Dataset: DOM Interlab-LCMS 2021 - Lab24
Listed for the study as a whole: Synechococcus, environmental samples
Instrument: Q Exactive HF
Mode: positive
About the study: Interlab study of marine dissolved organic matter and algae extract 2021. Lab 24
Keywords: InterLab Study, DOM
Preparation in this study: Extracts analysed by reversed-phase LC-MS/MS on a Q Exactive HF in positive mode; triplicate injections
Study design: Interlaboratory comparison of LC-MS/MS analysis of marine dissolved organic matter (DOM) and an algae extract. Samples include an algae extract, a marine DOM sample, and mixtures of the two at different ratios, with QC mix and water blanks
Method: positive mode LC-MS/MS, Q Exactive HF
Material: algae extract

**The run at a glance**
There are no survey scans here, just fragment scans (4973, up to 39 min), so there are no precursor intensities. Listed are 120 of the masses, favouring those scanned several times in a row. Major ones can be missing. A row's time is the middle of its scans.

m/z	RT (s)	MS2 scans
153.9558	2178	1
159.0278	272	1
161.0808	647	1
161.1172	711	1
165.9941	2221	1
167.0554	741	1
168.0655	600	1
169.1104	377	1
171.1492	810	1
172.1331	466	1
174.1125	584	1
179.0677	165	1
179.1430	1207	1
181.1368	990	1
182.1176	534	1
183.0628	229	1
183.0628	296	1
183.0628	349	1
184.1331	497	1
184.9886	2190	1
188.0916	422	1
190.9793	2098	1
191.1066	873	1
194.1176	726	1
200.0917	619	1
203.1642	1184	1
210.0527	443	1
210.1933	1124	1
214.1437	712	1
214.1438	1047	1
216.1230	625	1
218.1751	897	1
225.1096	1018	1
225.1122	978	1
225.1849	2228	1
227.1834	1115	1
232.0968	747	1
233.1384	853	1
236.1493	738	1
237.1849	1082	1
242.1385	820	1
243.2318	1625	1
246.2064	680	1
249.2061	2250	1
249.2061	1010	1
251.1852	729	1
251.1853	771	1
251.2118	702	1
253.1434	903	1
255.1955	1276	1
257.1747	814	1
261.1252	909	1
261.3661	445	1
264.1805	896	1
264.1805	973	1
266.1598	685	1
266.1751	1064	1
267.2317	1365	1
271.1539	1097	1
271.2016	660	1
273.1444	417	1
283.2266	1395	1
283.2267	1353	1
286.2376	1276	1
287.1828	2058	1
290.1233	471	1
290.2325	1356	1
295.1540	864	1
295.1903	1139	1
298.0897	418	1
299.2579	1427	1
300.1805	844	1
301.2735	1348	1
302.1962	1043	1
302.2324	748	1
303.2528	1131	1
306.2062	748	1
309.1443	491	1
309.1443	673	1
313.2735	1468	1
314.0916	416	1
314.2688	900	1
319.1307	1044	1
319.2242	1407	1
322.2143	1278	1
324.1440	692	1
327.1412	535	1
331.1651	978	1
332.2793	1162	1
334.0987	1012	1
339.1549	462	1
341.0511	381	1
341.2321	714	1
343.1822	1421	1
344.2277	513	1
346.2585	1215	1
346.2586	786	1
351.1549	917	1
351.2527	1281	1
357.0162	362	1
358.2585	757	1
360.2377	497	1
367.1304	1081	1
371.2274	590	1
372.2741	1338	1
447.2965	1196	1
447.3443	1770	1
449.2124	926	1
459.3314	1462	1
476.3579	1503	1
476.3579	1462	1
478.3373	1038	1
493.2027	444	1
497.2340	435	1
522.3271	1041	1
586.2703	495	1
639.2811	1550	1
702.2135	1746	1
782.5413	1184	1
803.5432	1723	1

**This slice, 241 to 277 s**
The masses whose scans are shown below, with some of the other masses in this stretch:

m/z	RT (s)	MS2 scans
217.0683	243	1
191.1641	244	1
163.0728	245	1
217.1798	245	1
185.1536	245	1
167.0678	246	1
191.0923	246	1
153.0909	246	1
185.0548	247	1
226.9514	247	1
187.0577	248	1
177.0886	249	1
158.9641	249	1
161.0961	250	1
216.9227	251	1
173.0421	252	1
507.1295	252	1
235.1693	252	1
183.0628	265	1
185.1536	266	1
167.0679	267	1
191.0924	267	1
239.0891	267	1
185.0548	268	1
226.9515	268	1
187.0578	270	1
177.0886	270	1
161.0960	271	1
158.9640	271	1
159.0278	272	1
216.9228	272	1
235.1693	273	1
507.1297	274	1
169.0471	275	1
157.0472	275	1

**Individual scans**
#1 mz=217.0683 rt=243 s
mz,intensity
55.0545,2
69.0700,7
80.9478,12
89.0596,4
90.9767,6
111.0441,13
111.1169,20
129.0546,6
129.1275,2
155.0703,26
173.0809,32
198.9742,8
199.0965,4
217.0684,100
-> Best ion formula, uncertain: C7H14NaO6+. This spectrum alone may not be enough to confirm it.

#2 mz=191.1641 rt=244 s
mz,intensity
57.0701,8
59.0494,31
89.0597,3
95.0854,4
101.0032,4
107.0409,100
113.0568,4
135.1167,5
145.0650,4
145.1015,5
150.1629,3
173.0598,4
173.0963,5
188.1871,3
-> Best ion formula, uncertain: C10H23O3+. Much of the strong signal is not assigned to this ion.

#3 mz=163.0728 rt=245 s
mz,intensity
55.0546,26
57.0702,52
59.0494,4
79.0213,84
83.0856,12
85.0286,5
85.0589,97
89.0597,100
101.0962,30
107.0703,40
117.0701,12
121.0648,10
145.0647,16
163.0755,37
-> Ion C10H11O2+, likely [M+H]+ of C10H10O2; structure open.

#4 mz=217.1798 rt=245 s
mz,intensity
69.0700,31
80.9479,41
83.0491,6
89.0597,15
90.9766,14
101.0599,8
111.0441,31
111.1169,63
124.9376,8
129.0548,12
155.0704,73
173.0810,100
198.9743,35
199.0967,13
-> Best ion formula, uncertain: C12H25O3+.

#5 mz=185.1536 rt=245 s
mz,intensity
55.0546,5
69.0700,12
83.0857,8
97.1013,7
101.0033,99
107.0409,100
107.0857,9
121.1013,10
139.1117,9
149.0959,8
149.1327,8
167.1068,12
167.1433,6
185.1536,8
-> Ion C11H21O2+, likely [M+H]+ of C11H20O2; structure open.

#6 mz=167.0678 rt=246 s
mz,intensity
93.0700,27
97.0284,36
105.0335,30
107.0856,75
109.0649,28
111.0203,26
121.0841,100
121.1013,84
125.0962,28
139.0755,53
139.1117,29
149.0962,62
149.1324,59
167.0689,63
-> By mass alone: 97.0284 C5H5O2+.

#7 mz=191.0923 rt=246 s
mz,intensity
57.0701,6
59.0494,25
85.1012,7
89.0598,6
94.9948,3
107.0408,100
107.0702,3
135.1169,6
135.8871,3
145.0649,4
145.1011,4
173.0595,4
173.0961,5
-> Neutral losses: C5H8O4 to 59.0494. By mass alone: 89.0598 C4H9O2+, 85.1012 C6H13+, 59.0494 C3H7O+, 57.0701 C4H9+.

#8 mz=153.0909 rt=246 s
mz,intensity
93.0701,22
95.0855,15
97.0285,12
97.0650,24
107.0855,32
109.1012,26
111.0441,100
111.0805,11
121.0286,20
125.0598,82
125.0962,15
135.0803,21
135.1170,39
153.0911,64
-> Ion C9H13O2+, likely [M+H]+ of C9H12O2; structure open.
Assigned peaks:
- 93.0701: C7H9+
- 95.0855: C7H11+
- 97.0285: C5H5O2+
- 97.0650: C6H9O+
- 107.0855: C8H11+
- 109.1012: C8H13+
- 111.0441: C6H7O2+
- 111.0805: C7H11O+
- 125.0598: C7H9O2+
- 125.0962: C8H13O+
- 135.0803: C9H11O+
- 153.0911: C9H13O2+ precursor

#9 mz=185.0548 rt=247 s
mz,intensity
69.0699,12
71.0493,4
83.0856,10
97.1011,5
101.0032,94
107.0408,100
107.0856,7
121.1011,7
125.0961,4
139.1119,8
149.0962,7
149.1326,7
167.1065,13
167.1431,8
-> Unassigned.

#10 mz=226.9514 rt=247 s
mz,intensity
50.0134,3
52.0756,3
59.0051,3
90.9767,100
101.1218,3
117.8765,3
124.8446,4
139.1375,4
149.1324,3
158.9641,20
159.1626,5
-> Likely salt cluster ion. A better scan would help confirm this.

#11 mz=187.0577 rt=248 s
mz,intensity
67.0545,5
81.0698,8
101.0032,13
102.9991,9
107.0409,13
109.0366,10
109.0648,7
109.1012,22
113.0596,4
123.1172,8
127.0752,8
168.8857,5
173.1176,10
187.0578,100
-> Best ion formula, uncertain: C6H12NaO5+. This ion alone may not settle the call.

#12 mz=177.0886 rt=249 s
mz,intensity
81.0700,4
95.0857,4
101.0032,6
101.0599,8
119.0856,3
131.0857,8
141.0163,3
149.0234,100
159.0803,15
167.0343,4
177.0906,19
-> Ion formula C9H14NaO2+; adduct and structure open. This ion alone may not settle the call. Much of the strong signal is not assigned to this ion.

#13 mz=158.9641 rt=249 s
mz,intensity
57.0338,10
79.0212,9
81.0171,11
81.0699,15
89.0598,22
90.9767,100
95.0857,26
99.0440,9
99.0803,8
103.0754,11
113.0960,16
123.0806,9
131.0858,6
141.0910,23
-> No confident match or formula.

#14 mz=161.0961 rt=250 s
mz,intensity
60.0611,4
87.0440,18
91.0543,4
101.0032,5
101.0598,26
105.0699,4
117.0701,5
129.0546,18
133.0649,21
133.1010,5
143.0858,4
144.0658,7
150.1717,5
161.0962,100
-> Best ion formula, uncertain: C11H13O+. A better scan would help confirm this.

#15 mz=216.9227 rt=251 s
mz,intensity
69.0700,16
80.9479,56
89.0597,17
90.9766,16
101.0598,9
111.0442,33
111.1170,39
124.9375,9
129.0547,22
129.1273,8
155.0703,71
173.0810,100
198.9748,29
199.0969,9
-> Unassigned.

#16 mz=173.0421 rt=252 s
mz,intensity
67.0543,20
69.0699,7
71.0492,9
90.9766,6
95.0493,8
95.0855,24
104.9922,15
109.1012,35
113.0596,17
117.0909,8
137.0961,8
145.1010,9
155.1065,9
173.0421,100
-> By mass alone: 71.0492 C4H7O+.

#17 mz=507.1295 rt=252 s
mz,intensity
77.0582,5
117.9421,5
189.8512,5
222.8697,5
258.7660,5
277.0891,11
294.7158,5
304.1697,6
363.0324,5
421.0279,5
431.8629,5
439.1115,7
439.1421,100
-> Candidate ion formulas, none certain: C23H22F3N4O4S+, score 0.15.

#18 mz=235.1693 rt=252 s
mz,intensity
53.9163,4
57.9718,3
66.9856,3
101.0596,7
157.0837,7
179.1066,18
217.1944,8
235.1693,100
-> Best ion formula, uncertain: C15H23O2+.
Assigned peaks:
- 101.0596: C5H9O2+
- 179.1066: C11H15O2+
- 235.1693: C15H23O2+ precursor

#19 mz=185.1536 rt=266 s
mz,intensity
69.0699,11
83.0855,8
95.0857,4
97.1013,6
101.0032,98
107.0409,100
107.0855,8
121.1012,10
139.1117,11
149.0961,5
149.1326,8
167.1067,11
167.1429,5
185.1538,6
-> Ion C11H21O2+, likely [M+H]+ of C11H20O2; structure open.

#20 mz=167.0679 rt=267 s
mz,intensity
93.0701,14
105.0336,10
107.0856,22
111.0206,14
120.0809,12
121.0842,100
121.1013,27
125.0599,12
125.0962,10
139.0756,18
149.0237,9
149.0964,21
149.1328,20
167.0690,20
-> By mass alone: 125.0599 C7H9O2+.

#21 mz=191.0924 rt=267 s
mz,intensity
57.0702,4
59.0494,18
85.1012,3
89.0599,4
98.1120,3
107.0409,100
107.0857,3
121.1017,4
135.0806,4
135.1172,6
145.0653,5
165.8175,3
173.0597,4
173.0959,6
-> Neutral losses: C5H8O4 to 59.0494. By mass alone: 59.0494 C3H7O+.

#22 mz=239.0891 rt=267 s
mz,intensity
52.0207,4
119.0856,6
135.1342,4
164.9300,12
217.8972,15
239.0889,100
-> Best ion formula, uncertain: C10H16NaO5+. This ion alone may not settle the call.

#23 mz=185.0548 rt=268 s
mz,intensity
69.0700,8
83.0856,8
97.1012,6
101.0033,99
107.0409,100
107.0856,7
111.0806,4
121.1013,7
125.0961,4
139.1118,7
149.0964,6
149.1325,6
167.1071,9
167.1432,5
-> Unknown.

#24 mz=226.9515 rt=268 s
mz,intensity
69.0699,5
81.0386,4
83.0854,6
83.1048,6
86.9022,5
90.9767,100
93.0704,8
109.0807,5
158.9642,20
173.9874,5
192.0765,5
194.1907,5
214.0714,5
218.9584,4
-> Likely salt cluster ion. A better scan would help confirm this.

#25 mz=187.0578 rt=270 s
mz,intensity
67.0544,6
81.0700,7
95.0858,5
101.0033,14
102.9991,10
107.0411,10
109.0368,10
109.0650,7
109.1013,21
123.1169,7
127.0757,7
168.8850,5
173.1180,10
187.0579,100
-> No confident match or formula.

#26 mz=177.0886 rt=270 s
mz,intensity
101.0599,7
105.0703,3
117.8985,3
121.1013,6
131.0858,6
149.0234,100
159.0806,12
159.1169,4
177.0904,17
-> Ion formula C9H14NaO2+; adduct and structure open. This ion alone may not settle the call. Much of the strong signal is not assigned to this ion.

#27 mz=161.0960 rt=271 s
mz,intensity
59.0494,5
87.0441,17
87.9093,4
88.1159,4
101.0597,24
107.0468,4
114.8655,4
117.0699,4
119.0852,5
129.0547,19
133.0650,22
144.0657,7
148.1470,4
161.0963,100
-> Best ion formula, uncertain: C11H13O+. A better scan would help confirm this.

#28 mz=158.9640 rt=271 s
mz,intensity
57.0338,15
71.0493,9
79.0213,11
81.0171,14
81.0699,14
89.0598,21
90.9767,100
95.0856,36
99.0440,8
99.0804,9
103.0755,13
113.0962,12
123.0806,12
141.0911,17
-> Unassigned.

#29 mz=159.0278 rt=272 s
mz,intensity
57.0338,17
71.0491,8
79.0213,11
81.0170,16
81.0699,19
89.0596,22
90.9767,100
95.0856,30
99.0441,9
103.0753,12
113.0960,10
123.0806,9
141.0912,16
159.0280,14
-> By mass alone: 99.0441 C5H7O2+, 71.0491 C4H7O+, 57.0338 C3H5O+.

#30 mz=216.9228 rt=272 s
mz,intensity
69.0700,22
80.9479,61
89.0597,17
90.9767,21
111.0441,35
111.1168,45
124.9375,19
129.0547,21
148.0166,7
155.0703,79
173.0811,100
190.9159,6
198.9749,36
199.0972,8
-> Not annotated.

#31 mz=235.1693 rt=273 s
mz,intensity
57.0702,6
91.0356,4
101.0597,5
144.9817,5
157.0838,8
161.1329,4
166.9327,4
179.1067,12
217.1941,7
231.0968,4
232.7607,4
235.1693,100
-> [M+H]+ of C15H22O2; best candidate, uncertain: 3,5-Ditert-butyl-4-hydroxybenzaldehyde, CC(C)(C)c1cc(C=O)cc(C(C)(C)C)c1O.

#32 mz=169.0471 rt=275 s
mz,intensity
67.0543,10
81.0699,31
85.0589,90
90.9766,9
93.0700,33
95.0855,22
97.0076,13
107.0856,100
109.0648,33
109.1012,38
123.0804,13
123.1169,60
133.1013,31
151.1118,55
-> Best ion formula, uncertain: C6H10NaO4+. Much of the strong signal is not assigned to this ion.

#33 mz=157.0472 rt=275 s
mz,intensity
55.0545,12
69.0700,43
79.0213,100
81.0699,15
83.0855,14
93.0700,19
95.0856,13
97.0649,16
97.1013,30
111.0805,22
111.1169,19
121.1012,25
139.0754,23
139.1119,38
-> Best ion formula, uncertain: C5H10NaO4+. Much of the strong signal is not assigned to this ion.

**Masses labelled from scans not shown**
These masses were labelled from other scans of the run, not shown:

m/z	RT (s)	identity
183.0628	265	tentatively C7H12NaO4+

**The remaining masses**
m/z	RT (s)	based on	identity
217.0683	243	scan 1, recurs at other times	tentatively C7H14NaO6+ (perhaps background, or a peak's tail)
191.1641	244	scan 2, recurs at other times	tentatively C10H23O3+ (the spectrum may be mixed) (perhaps background, or a peak's tail)
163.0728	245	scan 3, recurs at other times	probably C10H10O2 [M+H]+ (perhaps background, or a peak's tail)
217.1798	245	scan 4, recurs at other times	tentatively C12H25O3+ (perhaps background, or a peak's tail)
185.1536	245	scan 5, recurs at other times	probably C11H20O2 [M+H]+ (perhaps background, or a peak's tail)
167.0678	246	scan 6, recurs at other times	unlabelled (perhaps background, or a peak's tail)
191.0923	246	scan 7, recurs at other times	unlabelled (perhaps background, or a peak's tail)
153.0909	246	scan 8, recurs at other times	probably C9H12O2 [M+H]+ (perhaps background, or a peak's tail)
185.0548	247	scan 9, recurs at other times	unlabelled (perhaps background, or a peak's tail)
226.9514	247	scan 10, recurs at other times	probably a salt cluster ion (perhaps background, or a peak's tail)
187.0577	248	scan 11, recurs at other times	tentatively C6H12NaO5+ (perhaps background, or a peak's tail)
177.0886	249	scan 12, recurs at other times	probably C9H14NaO2+ (the spectrum may be mixed) (perhaps background, or a peak's tail)
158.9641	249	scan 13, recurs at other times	unlabelled (perhaps background, or a peak's tail)
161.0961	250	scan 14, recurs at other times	tentatively C11H13O+ (perhaps background, or a peak's tail)
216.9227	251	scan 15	unlabelled
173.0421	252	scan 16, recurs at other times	unlabelled (perhaps background, or a peak's tail)
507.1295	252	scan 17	unlabelled
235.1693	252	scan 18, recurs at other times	tentatively C15H23O2+ (perhaps background, or a peak's tail)
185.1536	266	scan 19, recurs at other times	probably C11H20O2 [M+H]+ (perhaps background, or a peak's tail)
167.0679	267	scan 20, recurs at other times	unlabelled (perhaps background, or a peak's tail)
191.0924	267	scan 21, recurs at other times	unlabelled (perhaps background, or a peak's tail)
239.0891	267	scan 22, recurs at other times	tentatively C10H16NaO5+ (perhaps background, or a peak's tail)
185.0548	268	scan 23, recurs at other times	unlabelled (perhaps background, or a peak's tail)
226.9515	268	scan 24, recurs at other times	probably a salt cluster ion (perhaps background, or a peak's tail)
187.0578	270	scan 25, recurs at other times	unlabelled (perhaps background, or a peak's tail)
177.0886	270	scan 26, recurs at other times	probably C9H14NaO2+ (the spectrum may be mixed) (perhaps background, or a peak's tail)
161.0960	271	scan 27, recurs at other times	tentatively C11H13O+ (perhaps background, or a peak's tail)
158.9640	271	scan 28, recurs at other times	unlabelled (perhaps background, or a peak's tail)
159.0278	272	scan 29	unlabelled
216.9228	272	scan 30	unlabelled
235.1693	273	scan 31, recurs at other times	tentatively 3,5-Ditert-butyl-4-hydroxybenzaldehyde, C15H22O2 [M+H]+, usually a lab contaminant (perhaps background, or a peak's tail)
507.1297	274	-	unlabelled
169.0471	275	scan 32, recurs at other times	tentatively C6H10NaO4+ (the spectrum may be mixed) (perhaps background, or a peak's tail)
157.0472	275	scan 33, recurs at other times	tentatively C5H10NaO4+ (the spectrum may be mixed) (perhaps background, or a peak's tail)